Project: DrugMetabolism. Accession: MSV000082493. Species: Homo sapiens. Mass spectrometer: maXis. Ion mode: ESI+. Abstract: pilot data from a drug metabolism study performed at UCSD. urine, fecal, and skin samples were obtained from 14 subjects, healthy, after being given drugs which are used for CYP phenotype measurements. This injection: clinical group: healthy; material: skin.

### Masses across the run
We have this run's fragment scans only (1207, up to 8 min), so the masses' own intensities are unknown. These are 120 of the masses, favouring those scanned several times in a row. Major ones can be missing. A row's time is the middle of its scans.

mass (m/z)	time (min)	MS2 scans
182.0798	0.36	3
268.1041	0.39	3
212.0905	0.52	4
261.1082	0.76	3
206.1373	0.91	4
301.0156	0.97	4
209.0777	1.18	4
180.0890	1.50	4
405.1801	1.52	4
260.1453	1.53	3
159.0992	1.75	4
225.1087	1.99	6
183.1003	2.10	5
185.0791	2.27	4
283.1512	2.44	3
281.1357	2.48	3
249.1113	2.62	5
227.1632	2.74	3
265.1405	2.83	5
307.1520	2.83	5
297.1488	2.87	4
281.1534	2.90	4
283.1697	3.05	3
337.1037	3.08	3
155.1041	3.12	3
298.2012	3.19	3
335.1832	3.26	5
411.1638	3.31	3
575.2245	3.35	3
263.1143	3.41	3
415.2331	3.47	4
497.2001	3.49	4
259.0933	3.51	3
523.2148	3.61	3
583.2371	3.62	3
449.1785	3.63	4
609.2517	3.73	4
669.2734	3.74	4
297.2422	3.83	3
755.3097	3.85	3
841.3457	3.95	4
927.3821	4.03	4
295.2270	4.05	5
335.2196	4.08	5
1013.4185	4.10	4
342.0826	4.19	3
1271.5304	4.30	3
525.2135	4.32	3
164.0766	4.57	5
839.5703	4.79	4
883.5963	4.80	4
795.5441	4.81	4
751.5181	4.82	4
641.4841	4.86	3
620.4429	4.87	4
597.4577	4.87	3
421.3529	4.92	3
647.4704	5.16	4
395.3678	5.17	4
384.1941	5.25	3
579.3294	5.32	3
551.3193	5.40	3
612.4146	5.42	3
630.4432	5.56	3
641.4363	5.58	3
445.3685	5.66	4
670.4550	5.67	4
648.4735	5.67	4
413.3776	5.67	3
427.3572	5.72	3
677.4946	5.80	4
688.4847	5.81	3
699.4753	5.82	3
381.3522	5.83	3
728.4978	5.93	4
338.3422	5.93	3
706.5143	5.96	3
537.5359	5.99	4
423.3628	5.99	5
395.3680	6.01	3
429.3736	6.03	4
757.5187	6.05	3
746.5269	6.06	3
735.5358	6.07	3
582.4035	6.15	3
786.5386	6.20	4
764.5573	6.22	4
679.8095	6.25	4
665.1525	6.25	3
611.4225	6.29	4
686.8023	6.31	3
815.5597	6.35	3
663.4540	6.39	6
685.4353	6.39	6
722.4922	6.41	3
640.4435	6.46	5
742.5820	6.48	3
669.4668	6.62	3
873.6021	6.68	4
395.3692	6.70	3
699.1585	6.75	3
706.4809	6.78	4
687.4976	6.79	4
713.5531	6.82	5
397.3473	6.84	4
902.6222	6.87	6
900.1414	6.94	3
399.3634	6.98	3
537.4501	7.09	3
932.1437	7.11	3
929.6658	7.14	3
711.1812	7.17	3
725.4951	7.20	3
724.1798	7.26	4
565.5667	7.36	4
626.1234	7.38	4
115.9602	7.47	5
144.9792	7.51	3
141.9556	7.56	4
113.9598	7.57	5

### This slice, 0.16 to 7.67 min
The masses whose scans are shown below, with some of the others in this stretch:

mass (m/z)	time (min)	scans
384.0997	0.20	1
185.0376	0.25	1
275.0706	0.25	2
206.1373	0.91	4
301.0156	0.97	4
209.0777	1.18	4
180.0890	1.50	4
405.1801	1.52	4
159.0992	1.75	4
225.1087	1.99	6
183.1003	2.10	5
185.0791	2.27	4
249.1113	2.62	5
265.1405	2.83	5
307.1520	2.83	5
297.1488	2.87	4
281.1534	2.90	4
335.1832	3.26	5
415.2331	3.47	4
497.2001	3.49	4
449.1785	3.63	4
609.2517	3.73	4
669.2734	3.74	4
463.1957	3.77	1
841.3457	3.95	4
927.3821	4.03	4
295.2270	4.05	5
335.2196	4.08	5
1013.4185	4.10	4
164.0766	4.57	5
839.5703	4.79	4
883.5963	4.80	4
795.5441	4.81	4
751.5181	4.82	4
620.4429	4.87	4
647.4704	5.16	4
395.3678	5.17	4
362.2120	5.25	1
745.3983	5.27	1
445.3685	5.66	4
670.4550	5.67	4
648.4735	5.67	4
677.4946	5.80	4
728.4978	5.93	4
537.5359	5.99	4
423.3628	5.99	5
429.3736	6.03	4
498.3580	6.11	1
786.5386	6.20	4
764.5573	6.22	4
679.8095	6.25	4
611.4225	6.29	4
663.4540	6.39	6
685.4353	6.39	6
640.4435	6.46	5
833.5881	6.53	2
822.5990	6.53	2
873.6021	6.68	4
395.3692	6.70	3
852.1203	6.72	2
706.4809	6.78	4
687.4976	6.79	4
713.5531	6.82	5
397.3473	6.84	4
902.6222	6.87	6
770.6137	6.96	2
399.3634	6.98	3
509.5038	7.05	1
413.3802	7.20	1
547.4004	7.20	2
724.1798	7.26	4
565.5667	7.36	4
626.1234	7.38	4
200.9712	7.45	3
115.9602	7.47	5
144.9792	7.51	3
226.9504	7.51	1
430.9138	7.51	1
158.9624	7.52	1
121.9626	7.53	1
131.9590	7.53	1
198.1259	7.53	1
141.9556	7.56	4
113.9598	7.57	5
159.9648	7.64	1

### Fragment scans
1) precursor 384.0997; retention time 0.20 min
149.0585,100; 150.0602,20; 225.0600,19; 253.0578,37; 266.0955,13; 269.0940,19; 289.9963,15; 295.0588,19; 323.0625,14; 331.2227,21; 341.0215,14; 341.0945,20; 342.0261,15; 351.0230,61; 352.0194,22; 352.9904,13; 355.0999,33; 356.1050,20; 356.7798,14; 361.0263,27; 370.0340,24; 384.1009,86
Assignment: Precursor loses CO to 356.1050, HNCO to 341.0945.

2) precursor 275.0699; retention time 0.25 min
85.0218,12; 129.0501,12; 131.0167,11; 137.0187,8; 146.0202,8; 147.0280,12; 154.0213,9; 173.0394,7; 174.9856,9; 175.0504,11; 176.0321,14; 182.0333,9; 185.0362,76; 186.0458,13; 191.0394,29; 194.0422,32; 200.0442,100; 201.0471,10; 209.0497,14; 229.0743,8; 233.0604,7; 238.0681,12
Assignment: Ranked ion formulas (unconfirmed): C10H15N2O5S+, score 0.14.

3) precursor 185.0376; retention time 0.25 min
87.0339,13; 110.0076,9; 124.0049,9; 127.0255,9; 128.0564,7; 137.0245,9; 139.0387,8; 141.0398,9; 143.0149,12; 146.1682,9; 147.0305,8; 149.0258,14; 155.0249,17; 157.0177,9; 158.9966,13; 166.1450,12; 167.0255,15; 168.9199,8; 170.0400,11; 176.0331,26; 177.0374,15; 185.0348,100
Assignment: Precursor loses H2O to 167.0255.

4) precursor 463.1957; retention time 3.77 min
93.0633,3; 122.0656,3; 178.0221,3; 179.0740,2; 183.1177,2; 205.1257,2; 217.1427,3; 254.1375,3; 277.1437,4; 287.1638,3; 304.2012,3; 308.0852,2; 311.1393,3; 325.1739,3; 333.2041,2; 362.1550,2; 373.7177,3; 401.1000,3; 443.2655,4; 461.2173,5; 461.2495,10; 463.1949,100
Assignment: Precursor loses C6H8O6 to 287.1638.

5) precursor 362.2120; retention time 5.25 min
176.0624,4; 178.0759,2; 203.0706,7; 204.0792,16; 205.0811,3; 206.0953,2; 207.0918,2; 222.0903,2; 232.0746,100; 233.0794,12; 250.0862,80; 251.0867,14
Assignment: Octocrylene, C24H27NO2, [M+H]+, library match (level 2). SMILES CCCCC(CC)COC(=O)C(C#N)=C(c1ccccc1)c1ccccc1

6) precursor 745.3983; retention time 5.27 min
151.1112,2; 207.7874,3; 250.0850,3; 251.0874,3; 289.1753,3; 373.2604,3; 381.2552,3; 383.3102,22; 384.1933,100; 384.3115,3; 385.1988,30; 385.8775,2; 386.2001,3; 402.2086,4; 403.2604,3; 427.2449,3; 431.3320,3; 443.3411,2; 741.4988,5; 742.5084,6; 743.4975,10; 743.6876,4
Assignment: Elutes with scan 5, and together they fit one molecule, C24H27NO2, as [M+H]+ there and [2M+Na]+ here. That would make the ion C48H54N2NaO4+.

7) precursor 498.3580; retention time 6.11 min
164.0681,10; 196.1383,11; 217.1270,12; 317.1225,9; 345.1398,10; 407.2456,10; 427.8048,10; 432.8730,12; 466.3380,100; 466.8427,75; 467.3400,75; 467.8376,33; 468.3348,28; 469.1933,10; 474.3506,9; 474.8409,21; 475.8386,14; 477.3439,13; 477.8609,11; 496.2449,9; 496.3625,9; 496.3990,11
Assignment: Best ion formula, uncertain: C31H48NO4+. Much of the strong signal is not assigned to this ion.

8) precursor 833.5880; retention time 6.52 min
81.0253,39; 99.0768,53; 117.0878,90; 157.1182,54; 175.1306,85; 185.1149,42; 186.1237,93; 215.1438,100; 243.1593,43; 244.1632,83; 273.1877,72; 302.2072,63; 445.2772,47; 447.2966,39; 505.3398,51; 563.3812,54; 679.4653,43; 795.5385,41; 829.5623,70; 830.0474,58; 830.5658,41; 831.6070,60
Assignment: A weak lead: PC 40:7, C48H82NO8P, [M+H]+. The selected precursor is its M+1 isotope peak. (p = 0.54)

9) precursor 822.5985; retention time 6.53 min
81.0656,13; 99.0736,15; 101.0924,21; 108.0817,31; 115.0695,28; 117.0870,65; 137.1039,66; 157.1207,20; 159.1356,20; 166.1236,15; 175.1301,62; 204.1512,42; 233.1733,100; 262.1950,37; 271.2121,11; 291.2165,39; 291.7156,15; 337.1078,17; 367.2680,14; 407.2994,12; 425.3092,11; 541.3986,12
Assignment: Low-mass fragments fit 166.1236 C10H16NO+, 108.0817 C7H10N+.

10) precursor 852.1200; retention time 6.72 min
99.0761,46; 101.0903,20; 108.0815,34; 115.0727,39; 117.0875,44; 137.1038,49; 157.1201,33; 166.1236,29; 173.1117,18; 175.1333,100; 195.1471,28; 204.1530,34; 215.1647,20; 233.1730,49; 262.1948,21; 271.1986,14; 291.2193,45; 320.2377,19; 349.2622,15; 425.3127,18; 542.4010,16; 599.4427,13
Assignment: Low-mass fragments fit 166.1236 C10H16NO+, 108.0815 C7H10N+.

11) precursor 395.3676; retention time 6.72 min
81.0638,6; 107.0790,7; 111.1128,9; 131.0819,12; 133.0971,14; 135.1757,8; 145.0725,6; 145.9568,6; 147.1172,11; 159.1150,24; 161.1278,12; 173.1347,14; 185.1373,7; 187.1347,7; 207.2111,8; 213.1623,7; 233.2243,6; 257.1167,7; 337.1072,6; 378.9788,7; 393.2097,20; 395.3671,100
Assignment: Best ion formula, uncertain: C29H47+. A better scan would help confirm this.

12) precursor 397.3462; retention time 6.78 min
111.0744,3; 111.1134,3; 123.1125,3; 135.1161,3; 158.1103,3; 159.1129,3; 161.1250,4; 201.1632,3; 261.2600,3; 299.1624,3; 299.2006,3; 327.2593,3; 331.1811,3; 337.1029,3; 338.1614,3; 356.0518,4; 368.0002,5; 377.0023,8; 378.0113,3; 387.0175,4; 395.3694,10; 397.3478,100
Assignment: Best ion formula, uncertain: C28H45O+. A better scan would help confirm this.

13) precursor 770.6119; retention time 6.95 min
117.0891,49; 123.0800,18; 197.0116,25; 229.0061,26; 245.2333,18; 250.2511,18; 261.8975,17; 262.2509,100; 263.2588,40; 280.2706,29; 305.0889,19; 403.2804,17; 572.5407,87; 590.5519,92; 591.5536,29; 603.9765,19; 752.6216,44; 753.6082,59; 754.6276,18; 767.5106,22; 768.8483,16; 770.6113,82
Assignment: Best ion formula, uncertain: C44H84NO9+. (p = 0.81)

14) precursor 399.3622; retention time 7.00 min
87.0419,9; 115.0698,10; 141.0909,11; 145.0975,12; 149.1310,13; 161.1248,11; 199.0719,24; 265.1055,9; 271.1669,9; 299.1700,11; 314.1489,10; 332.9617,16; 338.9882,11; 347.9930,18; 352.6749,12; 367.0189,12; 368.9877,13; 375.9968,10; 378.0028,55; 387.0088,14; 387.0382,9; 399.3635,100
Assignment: Best ion formula, uncertain: C28H47O+. A better scan would help confirm this. Much of the strong signal is not assigned to this ion.

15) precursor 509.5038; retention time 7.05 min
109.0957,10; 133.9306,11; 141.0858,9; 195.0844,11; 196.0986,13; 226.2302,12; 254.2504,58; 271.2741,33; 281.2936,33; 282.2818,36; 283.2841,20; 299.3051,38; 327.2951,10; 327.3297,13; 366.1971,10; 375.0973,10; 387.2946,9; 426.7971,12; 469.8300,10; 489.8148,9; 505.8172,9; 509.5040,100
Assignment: Ion formula C32H65N2O2+; adduct and structure open. A better scan would help confirm this.

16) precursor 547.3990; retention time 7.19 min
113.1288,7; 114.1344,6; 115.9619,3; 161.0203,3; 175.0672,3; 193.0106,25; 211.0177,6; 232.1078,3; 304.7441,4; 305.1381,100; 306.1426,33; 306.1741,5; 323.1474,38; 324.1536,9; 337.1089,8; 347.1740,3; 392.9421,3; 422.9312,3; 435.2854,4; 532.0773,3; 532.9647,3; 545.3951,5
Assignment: Likely formula C33H54O6 ([M+H]+, ion C33H55O6+). (p = 0.93)

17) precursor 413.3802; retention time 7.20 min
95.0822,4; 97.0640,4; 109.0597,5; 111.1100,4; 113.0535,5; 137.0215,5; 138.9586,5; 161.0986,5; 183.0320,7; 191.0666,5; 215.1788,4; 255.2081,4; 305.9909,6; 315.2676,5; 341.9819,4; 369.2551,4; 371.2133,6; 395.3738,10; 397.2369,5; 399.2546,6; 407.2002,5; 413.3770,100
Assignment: Best ion formula, uncertain: C29H49O+. A better scan would help confirm this.

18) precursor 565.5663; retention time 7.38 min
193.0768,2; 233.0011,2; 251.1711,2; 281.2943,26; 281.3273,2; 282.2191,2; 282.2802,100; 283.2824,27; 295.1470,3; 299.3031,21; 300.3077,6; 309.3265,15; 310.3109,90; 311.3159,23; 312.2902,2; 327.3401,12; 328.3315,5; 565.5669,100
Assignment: [M+H]+ of C36H72N2O2; probably N-[2-(hexadecanoylamino)ethyl]octadecanamide, CCCCCCCCCCCCCCCCCC(=O)NCCNC(=O)CCCCCCCCCCCCCCC or a near isomer. (p = 0.72)

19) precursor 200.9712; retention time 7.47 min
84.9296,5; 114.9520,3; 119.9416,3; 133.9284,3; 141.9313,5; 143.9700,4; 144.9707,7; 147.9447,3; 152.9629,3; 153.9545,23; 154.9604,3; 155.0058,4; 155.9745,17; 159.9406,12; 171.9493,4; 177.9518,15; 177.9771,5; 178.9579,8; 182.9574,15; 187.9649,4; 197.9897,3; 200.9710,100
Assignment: Likely inorganic or metal-containing ion. A better scan would help confirm this. (p = 0.78)

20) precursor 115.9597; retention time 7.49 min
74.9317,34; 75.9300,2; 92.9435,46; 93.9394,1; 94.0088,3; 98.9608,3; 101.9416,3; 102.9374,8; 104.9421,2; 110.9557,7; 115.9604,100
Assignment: Likely inorganic or metal-containing ion. (p = 0.80)

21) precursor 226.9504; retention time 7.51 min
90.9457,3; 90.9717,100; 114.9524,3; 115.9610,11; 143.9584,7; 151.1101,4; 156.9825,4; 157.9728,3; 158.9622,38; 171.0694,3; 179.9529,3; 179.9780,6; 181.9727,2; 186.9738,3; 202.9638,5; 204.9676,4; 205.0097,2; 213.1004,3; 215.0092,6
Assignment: Likely salt cluster ion. A better scan would help confirm this. (p = 0.95)

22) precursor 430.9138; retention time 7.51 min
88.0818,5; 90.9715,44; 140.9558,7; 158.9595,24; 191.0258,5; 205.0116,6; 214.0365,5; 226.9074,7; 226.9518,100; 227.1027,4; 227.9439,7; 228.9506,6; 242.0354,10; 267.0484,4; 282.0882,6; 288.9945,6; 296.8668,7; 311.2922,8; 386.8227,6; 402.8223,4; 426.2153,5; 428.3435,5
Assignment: Likely salt cluster ion. (p = 0.80)

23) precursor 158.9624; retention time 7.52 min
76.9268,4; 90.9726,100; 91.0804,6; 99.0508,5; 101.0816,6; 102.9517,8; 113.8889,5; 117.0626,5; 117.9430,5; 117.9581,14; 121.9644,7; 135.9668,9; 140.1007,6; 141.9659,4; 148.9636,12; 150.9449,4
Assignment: Likely salt cluster ion. (p = 0.80)

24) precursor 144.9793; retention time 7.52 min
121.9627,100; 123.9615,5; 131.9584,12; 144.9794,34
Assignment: Likely inorganic or metal-containing ion. A better scan would help confirm this. (p = 0.71)

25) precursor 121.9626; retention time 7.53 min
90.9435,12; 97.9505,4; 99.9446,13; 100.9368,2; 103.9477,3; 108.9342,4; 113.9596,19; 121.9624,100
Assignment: Likely inorganic or metal-containing ion. A better scan would help confirm this. (p = 0.78)

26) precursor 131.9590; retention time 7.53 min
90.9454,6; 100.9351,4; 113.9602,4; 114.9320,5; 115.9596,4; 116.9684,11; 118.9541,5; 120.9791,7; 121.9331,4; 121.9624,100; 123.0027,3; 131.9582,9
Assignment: Likely inorganic or metal-containing ion. A better scan would help confirm this. (p = 0.76)

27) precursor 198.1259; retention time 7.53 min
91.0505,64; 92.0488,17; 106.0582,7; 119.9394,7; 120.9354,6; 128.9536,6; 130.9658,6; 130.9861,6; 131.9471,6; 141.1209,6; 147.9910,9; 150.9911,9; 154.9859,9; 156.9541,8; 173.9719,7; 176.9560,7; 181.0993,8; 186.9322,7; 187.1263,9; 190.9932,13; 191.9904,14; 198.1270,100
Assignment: Ion formula C14H16N+; adduct and structure open. A better scan would help confirm this.

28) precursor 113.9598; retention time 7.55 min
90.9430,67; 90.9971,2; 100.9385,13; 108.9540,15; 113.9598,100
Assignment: Likely inorganic or metal-containing ion. A better scan would help confirm this. (p = 0.78)

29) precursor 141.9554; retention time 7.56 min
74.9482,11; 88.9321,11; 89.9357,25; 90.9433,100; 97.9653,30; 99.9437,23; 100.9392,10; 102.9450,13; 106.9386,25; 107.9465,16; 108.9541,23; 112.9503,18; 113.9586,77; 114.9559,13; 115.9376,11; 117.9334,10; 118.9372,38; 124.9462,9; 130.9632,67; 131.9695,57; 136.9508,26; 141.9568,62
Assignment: Likely inorganic or metal-containing ion. (p = 0.80)

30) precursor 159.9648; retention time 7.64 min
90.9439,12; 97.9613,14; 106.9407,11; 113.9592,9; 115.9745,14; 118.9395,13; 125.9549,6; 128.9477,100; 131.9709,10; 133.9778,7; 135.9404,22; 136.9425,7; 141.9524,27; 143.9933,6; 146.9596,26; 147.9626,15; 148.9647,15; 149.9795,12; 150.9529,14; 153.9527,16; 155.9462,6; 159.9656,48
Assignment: Likely inorganic or metal-containing ion. A better scan would help confirm this. (p = 0.78)

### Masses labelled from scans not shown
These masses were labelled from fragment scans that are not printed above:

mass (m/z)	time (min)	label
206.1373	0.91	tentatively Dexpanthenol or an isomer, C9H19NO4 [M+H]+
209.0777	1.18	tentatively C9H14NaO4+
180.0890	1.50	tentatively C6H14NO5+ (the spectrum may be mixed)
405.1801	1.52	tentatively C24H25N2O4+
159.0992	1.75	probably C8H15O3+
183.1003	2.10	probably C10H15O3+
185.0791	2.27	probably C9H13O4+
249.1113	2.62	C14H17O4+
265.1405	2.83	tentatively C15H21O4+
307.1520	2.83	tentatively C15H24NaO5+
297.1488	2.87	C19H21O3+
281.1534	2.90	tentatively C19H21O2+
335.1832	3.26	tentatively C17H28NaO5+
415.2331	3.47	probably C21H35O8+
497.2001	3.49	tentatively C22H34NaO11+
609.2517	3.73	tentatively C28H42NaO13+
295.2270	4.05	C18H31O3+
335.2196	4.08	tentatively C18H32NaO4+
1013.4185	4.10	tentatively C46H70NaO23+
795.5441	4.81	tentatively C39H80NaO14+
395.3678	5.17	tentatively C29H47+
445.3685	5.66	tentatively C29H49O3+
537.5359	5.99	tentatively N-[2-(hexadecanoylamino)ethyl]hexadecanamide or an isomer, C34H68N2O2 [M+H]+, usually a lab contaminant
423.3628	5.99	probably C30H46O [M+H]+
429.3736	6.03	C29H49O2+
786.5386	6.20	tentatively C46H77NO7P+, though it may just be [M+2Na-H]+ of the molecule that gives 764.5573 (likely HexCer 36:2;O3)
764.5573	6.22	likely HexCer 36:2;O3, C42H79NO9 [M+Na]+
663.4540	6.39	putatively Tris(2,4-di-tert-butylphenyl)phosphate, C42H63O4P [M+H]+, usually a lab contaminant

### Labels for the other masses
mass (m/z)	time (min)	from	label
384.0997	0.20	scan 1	unknown
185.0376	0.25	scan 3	unknown
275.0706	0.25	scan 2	unknown
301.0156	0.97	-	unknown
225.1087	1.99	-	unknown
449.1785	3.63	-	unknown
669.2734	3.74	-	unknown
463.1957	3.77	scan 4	unknown
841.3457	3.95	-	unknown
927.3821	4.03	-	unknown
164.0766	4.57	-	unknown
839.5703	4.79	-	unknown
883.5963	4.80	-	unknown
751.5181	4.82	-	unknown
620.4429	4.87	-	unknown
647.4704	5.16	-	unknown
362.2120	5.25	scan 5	putatively Octocrylene, C24H27NO2 [M+H]+, usually a lab contaminant
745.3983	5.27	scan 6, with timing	probably [2M+Na]+ of the molecule that gives 362.2120 (putatively Octocrylene), usually a lab contaminant
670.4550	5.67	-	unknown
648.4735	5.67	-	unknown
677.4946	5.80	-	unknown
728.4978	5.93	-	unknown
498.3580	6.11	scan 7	tentatively C31H48NO4+ (the spectrum may be mixed)
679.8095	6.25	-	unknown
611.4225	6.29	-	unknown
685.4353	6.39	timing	probably [M+Na]+ of the molecule that gives 663.4540 (putatively Tris(2,4-di-tert-butylphenyl)phosphate), usually a lab contaminant
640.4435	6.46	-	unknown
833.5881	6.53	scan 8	perhaps an isotope peak of C48H83NO8P+
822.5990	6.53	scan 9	unknown
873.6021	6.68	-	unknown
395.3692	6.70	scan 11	tentatively C29H47+
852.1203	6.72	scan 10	unknown
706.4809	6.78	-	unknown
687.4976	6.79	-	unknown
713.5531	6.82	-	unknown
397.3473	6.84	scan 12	tentatively C28H45O+
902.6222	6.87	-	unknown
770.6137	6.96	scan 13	tentatively C44H84NO9+
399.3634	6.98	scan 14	tentatively C28H47O+ (the spectrum may be mixed)
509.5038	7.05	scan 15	probably C32H65N2O2+
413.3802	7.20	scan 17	tentatively C29H49O+
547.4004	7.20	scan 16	probably C33H54O6 [M+H]+
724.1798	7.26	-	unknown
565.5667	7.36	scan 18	likely N-[2-(hexadecanoylamino)ethyl]octadecanamide or an isomer, C36H72N2O2 [M+H]+, usually a lab contaminant
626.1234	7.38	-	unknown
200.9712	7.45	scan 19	probably an inorganic or metal-containing ion
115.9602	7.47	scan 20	probably an inorganic or metal-containing ion
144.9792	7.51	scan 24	probably an inorganic or metal-containing ion
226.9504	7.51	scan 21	probably a salt cluster ion
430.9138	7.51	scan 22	probably a salt cluster ion
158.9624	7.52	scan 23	probably a salt cluster ion
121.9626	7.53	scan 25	probably an inorganic or metal-containing ion
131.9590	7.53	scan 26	probably an inorganic or metal-containing ion
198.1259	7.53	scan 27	probably C14H16N+
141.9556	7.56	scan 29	probably an inorganic or metal-containing ion
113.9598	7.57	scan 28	probably an inorganic or metal-containing ion
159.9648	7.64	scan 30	probably an inorganic or metal-containing ion

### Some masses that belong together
- At 5.25 min, 2 masses probably come from one molecule, putatively Octocrylene (C24H27NO2), usually a lab contaminant: 362.2120 [M+H]+ and 745.3983 [2M+Na]+.
- At 6.39 min, 2 masses probably come from one molecule, putatively Tris(2,4-di-tert-butylphenyl)phosphate (C42H63O4P), usually a lab contaminant: 663.4540 [M+H]+ and 685.4353 [M+Na]+.